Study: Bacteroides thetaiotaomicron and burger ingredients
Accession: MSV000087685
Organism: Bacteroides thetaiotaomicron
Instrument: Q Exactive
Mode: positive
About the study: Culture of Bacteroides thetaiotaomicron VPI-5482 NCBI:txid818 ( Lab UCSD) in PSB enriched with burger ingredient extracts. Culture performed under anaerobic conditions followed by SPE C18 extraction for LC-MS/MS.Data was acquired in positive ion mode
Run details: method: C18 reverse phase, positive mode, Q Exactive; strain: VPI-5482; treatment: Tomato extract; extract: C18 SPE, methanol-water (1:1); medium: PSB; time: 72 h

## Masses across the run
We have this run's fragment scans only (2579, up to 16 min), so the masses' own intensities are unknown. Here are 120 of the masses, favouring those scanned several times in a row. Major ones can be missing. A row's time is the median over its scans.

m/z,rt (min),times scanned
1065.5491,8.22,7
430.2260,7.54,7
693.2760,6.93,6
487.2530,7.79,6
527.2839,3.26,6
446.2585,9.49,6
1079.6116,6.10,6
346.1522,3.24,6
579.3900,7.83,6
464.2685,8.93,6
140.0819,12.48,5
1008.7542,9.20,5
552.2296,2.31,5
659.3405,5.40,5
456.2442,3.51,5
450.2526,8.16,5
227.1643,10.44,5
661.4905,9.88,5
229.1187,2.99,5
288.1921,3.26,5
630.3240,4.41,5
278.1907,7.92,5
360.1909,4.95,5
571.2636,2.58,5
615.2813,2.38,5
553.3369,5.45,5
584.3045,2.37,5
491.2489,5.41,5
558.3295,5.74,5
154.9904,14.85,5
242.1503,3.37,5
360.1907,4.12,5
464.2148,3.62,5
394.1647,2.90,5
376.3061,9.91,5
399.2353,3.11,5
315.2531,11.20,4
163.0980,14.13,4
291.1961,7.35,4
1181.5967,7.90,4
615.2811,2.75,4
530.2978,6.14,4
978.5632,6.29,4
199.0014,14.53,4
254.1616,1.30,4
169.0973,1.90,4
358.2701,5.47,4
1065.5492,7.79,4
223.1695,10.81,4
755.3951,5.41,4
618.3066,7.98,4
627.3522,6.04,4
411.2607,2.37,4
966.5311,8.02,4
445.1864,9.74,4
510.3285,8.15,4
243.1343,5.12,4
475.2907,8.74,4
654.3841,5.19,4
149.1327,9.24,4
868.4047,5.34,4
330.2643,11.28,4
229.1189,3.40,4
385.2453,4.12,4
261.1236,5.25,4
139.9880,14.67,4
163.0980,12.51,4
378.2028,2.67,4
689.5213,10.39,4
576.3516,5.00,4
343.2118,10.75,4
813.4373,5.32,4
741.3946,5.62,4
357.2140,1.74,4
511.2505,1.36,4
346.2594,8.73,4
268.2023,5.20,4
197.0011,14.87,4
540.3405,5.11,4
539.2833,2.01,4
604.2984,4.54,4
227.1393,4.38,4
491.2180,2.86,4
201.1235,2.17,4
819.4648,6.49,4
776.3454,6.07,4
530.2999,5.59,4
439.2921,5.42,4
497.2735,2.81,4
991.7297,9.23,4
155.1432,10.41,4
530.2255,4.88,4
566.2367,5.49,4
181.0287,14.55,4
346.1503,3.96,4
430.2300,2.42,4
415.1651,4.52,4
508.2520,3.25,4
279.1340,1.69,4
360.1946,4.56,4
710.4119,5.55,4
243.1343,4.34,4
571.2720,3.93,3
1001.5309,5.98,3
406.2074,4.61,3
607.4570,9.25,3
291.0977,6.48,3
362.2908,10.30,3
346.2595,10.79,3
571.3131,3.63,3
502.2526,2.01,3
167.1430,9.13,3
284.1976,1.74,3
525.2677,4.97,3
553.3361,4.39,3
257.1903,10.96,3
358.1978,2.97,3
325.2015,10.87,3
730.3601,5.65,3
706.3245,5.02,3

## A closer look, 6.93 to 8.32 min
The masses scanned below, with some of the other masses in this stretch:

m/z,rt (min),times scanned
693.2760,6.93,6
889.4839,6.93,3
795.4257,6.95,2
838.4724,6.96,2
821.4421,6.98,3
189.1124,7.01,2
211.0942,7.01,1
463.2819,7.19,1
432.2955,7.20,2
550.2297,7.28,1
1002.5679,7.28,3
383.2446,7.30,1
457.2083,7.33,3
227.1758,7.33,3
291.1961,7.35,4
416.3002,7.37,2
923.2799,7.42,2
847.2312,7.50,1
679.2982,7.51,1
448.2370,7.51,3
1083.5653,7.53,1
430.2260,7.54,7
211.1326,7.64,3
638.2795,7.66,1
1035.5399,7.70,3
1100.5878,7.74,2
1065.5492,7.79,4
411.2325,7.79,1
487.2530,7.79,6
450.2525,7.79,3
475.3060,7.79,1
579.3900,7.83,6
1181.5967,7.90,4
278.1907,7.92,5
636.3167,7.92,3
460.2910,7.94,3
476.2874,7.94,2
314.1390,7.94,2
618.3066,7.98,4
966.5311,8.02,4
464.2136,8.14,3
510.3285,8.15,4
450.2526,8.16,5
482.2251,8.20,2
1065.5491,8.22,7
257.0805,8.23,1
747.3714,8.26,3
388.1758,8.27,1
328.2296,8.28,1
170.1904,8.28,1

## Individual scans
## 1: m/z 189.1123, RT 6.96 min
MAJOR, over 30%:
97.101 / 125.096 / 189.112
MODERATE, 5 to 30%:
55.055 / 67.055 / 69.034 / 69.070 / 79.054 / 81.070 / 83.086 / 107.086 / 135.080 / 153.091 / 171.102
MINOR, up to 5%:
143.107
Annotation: Putatively Azelaic acid (C9H16O4, [M+H]+): C(CCCCC(=O)O)CCC(=O)O In shorthand, FA 9:1;O2. Class: Lipids and lipid-like molecules > Fatty Acyls.
Peaks:
189.112: C9H17O4+ precursor
171.102: C9H15O3+
153.091: C9H13O2+
143.107: C8H15O2+
135.080: C9H11O+
125.096: C8H13O+
107.086: C8H11+
97.101: C7H13+
83.086: C6H11+
81.070: C6H9+
79.054: C6H7+
69.070: C5H9+
69.034: C4H5O+
67.055: C5H7+
55.055: C4H7+

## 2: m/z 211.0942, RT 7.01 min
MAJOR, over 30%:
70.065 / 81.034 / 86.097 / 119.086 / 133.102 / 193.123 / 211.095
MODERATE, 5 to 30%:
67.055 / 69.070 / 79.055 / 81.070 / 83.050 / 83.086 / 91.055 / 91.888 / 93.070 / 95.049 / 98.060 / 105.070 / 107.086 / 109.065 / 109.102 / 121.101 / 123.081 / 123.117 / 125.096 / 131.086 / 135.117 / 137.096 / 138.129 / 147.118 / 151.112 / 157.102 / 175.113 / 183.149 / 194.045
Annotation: Appears at about the same time as scan 1, and the two masses fit one molecule, C9H16O4, as [M+H]+ there and [M+Na]+ here. Without that clue: By mass alone: 125.096 C8H13O+, 109.102 C8H13+, 83.086 C6H11+, 83.050 C5H7O+, 81.070 C6H9+, 70.065 C4H8N+, 69.070 C5H9+, 67.055 C5H7+. Often a marker: 70.065 (proline immonium); isomers are possible.

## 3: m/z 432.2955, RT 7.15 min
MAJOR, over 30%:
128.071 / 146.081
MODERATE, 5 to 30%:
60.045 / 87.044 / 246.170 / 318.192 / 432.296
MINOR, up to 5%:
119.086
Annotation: Ion formula probably C22H42NO7+. Estimated probability 0.76.
Peaks:
432.296: C22H42NO7+ precursor
318.192: C15H28NO6+
246.170: C12H24NO4+
146.081: C6H12NO3+
128.071: C6H10NO2+
119.086: C9H11+
87.044: C4H7O2+
60.045: C2H6NO+

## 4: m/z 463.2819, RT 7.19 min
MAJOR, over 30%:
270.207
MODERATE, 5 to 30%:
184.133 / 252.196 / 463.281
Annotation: Ranked ion formulas (unconfirmed): C25H39N2O6+ 0.19.

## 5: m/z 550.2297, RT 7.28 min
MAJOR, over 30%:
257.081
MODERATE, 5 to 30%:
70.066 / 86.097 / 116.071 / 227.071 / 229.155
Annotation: By mass alone: 116.071 C5H10NO2+, 86.097 C5H12N+, 70.066 C4H8N+. Often a marker: 70.066 (proline immonium); isomers are possible.

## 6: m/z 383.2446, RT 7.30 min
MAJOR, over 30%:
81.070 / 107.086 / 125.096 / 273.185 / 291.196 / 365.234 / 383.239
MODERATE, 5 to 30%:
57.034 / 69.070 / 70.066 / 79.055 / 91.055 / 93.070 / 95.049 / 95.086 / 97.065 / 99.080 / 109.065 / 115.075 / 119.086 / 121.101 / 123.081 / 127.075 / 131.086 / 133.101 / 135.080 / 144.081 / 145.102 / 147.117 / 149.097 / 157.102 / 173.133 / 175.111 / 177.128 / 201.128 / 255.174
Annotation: Ranked ion formulas (unconfirmed): C22H31N4O2+ 0.58. Top candidate: [M+H]+ of C22H30N4O2. If C22H31N4O2+: peaks explained: 365.234 C22H29N4O+, 273.185 C18H25O2+, 255.174 C18H23O+, 201.128 C14H17O+, 177.128 C12H17O+, 173.133 C13H17+, 157.102 C12H13+, 149.097 C10H13O+, 147.117 C11H15+, 145.102 C11H13+, 144.081 C10H10N+, 135.080 C9H11O+, 133.101 C10H13+, 131.086 C10H11+, 127.075 C7H11O2+, 125.096 C8H13O+, 123.081 C8H11O+, 121.101 C9H13+, 119.086 C9H11+, 115.075 C6H11O2+, 109.065 C7H9O+, 107.086 C8H11+, 99.080 C6H11O+, 97.065 C6H9O+, 95.086 C7H11+, 95.049 C6H7O+, 93.070 C7H9+, 91.055 C7H7+, 81.070 C6H9+, 79.055 C6H7+, 70.066 C4H8N+, 69.070 C5H9+, 57.034 C3H5O+. Neutral losses: H2O to 365.234.

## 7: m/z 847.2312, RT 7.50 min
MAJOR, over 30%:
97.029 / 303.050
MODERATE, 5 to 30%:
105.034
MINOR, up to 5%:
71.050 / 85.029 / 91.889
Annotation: [M+H]+ of C39H42O21; a weak lead is CC1OC(OCC2OC(Oc3c(-c4ccc(O)c(O)c4)oc4cc(O)cc(O)c4c3=O)C(OC3OCC(O)(COC(=O)c4ccccc4)C3O)C(O)C2O)C(O)C(O)C1O or something close to it. Estimated probability 0.51. Likely class: Flavonoids.
Peaks:
303.050: C15H11O7+
105.034: C7H5O+
97.029: C5H5O2+
85.029: C4H5O2+
71.050: C4H7O+
Structure candidates for C39H42O21 [M+H]+, most likely first:
CC1OC(OCC2OC(Oc3c(-c4ccc(O)c(O)c4)oc4cc(O)cc(O)c4c3=O)C(OC3OCC(O)(COC(=O)c4ccccc4)C3O)C(O)C2O)C(O)C(O)C1O 42%
other 58%

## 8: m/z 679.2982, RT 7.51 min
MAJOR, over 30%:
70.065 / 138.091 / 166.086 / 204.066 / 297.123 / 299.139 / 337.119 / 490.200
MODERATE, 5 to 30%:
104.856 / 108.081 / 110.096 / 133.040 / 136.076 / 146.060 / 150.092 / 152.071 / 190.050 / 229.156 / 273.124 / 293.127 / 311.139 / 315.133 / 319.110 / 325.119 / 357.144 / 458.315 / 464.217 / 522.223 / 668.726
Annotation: [M+H]+ of C35H42N4O10; best candidate, uncertain: Hv-NCC-1, COC(=O)C1C(=O)c2c([nH]c(Cc3[nH]c(C=O)c(C)c3CCO)c2C)C1c1[nH]c(CC2NC(=O)C(C(O)CO)=C2C)c(C)c1CCC(=O)O. Estimated probability 0.53. Likely class: Tetrapyrroles and derivatives.
Peaks:
522.223: C28H32N3O7+
490.200: C32H28NO4+
464.217: C23H32N2O8+•
458.315: C30H40N3O+
357.144: C19H21N2O5+
337.119: C19H17N2O4+
325.119: C18H17N2O4+
319.110: C7H19N4O10+
315.133: C17H19N2O4+
311.139: C18H19N2O3+
299.139: C17H19N2O3+
297.123: C17H17N2O3+
293.127: C15H19NO5+•
273.124: C15H17N2O3+
204.066: C11H10NO3+
190.050: C10H8NO3+
166.086: C9H12NO2+
152.071: C8H10NO2+
150.092: C9H12NO+
146.060: C9H8NO+
138.091: C8H12NO+
136.076: C8H10NO+
133.040: C7H5N2O+
110.096: C7H12N+
108.081: C7H10N+
70.065: C4H8N+
Structure candidates for C35H42N4O10 [M+H]+, most likely first:
Hv-NCC-1, COC(=O)C1C(=O)c2c([nH]c(Cc3[nH]c(C=O)c(C)c3CCO)c2C)C1c1[nH]c(CC2NC(=O)C(C(O)CO)=C2C)c(C)c1CCC(=O)O 53%
other 47%

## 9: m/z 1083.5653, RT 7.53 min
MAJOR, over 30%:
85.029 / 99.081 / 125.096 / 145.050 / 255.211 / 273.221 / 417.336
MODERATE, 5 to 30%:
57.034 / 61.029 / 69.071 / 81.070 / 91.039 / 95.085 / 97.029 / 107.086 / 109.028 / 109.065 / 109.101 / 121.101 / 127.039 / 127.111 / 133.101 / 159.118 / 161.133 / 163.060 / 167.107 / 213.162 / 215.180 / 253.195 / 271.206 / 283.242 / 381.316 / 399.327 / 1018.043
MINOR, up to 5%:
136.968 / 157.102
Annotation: [M+H]+ of C51H86O24; a weak lead is CC(CCC1(O)OC2CC3C4CCC5CC(OC6OC(CO)C(OC7OC(CO)C(O)C(O)C7O)C(O)C6OC6OC(CO)C(O)C(O)C6O)CCC5(C)C4CCC3(C)C2C1C)COC1OC(CO)C(O)C(O)C1O or something close to it. Estimated probability 0.52. Likely class: Steroids and steroid derivatives.
Peaks:
417.336: C27H45O3+
399.327: C27H43O2+
381.316: C27H41O+
283.242: C21H31+
273.221: C19H29O+
271.206: C19H27O+
255.211: C19H27+
253.195: C19H25+
215.180: C16H23+
167.107: C10H15O2+
163.060: C6H11O5+
161.133: C12H17+
159.118: C12H15+
157.102: C12H13+
145.050: C6H9O4+
133.101: C10H13+
127.111: C8H15O+
127.039: C6H7O3+
125.096: C8H13O+
121.101: C9H13+
109.101: C8H13+
109.065: C7H9O+
109.028: C6H5O2+
107.086: C8H11+
99.081: C6H11O+
97.029: C5H5O2+
95.085: C7H11+
91.039: C3H7O3+
85.029: C4H5O2+
81.070: C6H9+
69.071: C5H9+
61.029: C2H5O2+
57.034: C3H5O+
Structure candidates for C51H86O24 [M+H]+, most likely first:
CC(CCC1(O)OC2CC3C4CCC5CC(OC6OC(CO)C(OC7OC(CO)C(O)C(O)C7O)C(O)C6OC6OC(CO)C(O)C(O)C6O)CCC5(C)C4CCC3(C)C2C1C)COC1OC(CO)C(O)C(O)C1O 14%
other 86%

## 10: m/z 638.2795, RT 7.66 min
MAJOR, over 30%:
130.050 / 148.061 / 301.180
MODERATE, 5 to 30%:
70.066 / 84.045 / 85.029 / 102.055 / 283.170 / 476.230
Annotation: Likely formula C31H43NO13 ([M+H]+, ion C31H44NO13+). Estimated probability 0.85.
Peaks:
301.180: C19H25O3+
283.170: C19H23O2+
148.061: C5H10NO4+
130.050: C5H8NO3+
102.055: C4H8NO2+
85.029: C4H5O2+
84.045: C4H6NO+
70.066: C4H8N+

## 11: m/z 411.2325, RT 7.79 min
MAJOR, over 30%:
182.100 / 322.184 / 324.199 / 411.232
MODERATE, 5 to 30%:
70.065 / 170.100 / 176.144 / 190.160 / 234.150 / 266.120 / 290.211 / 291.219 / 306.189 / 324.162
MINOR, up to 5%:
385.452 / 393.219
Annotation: Ranked ion formulas (unconfirmed): C21H35N2O4S+ 0.29. By mass alone: 70.065 C4H8N+.

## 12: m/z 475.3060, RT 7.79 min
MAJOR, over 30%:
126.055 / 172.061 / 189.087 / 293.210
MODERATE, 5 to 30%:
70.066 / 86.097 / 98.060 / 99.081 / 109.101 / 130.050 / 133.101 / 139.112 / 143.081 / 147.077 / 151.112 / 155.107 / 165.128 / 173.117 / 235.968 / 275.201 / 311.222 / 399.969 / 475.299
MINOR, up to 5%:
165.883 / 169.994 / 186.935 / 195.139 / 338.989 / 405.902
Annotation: By mass alone: 172.061 C7H10NO4+, 165.128 C11H17O+, 155.107 C9H15O2+, 151.112 C10H15O+, 147.077 C5H11N2O3+, 143.081 C6H11N2O2+, 139.112 C9H15O+, 133.101 C10H13+, 130.050 C5H8NO3+, 126.055 C6H8NO2+, 109.101 C8H13+, 99.081 C6H11O+, 86.097 C5H12N+, 70.066 C4H8N+. Often a marker: 70.066 (proline immonium); isomers are possible.

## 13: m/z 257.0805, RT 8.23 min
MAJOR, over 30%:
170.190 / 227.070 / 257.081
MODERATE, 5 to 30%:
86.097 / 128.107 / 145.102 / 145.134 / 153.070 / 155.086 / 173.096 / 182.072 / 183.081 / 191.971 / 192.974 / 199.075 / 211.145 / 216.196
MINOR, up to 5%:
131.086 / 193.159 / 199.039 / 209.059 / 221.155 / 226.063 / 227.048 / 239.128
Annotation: Ion formula C15H13O4+; adduct and structure open. May be an in-source fragment.

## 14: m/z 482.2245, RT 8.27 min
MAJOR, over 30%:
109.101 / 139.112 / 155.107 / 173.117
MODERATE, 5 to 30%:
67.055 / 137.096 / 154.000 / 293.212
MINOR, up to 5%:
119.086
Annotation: Ranked ion formulas (unconfirmed): C20H36NO12+ 0.65. Top candidate: [M+NH4]+ of C20H32O12. If C20H36NO12+: assigned product ions: 293.212 C18H29O3+, 173.117 C9H17O3+, 155.107 C9H15O2+, 139.112 C9H15O+, 137.096 C9H13O+, 119.086 C9H11+, 109.101 C8H13+, 67.055 C5H7+.

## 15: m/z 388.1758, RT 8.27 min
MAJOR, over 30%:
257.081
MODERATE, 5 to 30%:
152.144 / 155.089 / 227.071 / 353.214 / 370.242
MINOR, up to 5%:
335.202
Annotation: Likely formula C21H22O6 ([M+NH4]+, ion C21H26NO6+). Estimated probability 0.82.
Peaks:
257.081: C15H13O4+
227.071: C14H11O3+
152.144: C10H18N+

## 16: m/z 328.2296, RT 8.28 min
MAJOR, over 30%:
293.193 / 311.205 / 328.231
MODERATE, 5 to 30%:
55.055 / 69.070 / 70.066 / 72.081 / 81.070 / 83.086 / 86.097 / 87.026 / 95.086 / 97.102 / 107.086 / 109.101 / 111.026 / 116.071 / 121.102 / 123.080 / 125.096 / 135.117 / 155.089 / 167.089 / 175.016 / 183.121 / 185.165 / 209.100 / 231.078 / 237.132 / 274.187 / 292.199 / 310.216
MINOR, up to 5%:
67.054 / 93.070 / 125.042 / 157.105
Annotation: Ion formula probably C18H34NO2S+. Estimated probability 0.78.
Peaks:
328.231: C18H34NO2S+ precursor
311.205: C18H31O2S+
293.193: C18H29OS+
183.121: C11H19S+
167.089: C10H15S+
157.105: C9H17S+
155.089: C9H15S+
135.117: C10H15+
125.096: C8H13O+
125.042: C7H9S+
123.080: C8H11O+
121.102: C9H13+
116.071: C5H10NO2+
111.026: C6H7S+
109.101: C8H13+
107.086: C8H11+
97.102: C7H13+
95.086: C7H11+
93.070: C7H9+
87.026: C4H7S+
86.097: C5H12N+
83.086: C6H11+
81.070: C6H9+
72.081: C4H10N+
70.066: C4H8N+
69.070: C5H9+
67.054: C5H7+
55.055: C4H7+

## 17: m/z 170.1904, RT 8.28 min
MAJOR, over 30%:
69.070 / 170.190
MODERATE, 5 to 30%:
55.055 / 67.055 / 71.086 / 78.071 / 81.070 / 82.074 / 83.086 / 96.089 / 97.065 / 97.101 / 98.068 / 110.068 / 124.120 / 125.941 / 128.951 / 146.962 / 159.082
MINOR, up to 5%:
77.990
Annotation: Ion formula probably C11H24N+. This spectrum alone may not be enough to confirm it. Estimated probability 0.82.
Peaks:
170.190: C11H24N+ precursor
97.101: C7H13+
83.086: C6H11+
81.070: C6H9+
71.086: C5H11+
69.070: C5H9+
67.055: C5H7+
55.055: C4H7+

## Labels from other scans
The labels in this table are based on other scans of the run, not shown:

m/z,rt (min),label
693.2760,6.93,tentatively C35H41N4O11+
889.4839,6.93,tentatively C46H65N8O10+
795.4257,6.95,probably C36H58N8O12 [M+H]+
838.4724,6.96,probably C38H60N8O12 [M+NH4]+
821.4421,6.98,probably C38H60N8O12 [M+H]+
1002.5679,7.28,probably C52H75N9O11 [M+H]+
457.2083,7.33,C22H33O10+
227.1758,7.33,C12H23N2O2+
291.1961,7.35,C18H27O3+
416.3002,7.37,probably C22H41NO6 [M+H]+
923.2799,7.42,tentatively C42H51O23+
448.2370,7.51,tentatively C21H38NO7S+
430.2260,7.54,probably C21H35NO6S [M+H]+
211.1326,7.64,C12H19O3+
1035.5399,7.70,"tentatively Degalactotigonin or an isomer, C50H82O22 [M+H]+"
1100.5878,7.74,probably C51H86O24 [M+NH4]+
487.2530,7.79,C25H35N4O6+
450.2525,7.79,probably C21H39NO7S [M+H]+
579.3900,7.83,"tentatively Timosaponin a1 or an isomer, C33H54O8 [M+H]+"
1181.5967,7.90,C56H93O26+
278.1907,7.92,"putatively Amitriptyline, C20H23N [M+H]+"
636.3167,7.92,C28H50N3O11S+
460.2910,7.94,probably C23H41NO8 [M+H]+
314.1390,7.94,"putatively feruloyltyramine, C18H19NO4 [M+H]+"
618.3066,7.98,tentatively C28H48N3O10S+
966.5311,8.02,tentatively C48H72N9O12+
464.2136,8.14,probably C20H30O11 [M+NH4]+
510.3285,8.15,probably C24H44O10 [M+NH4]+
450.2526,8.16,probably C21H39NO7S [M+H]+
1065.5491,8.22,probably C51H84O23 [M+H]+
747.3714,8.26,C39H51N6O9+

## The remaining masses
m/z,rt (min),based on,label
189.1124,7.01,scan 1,"putatively Azelaic acid, C9H16O4 [M+H]+"
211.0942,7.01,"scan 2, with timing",probably [M+Na]+ of the molecule that gives 189.1124 (putatively Azelaic acid)
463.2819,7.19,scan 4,unlabelled
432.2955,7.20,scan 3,tentatively C22H42NO7+
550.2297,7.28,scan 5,unlabelled
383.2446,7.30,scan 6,unlabelled
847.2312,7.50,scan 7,"tentatively CC1OC(OCC2OC(Oc3c(-c4ccc(O)c(O)c4)oc4cc(O)cc(O)c4c3=O)C(OC3OCC(O)(COC(=O)c4ccccc4)C3O)C(O)C2O)C(O)C(O)C1O or an isomer, C39H42O21 [M+H]+"
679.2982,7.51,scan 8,"tentatively Hv-NCC-1, C35H42N4O10 [M+H]+"
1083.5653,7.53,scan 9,"tentatively CC(CCC1(O)OC2CC3C4CCC5CC(OC6OC(CO)C(OC7OC(CO)C(O)C(O)C7O)C(O)C6OC6OC(CO)C(O)C(O)C6O)CCC5(C)C4CCC3(C)C2C1C)COC1OC(CO)C(O)C(O)C1O or an isomer, C51H86O24 [M+H]+"
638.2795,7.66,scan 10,probably C31H43NO13 [M+H]+
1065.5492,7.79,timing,probably [M+H-H2O]+ of the molecule that gives 1100.5878 (C51H86O24)
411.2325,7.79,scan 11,unlabelled
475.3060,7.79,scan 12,unlabelled
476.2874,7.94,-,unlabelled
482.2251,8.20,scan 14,unlabelled
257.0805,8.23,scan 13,probably C15H13O4+
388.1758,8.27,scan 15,probably C21H22O6 [M+NH4]+
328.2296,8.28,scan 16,tentatively C18H34NO2S+
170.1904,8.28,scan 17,tentatively C11H24N+

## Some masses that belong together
- At 7.01 min, 2 masses probably come from one molecule, putatively Azelaic acid (C9H16O4): 189.1124 [M+H]+ and 211.0942 [M+Na]+.
- At 7.74 min, 2 masses probably come from one molecule, C51H86O24: 1100.5878 [M+NH4]+ and 1065.5492 [M+H-H2O]+.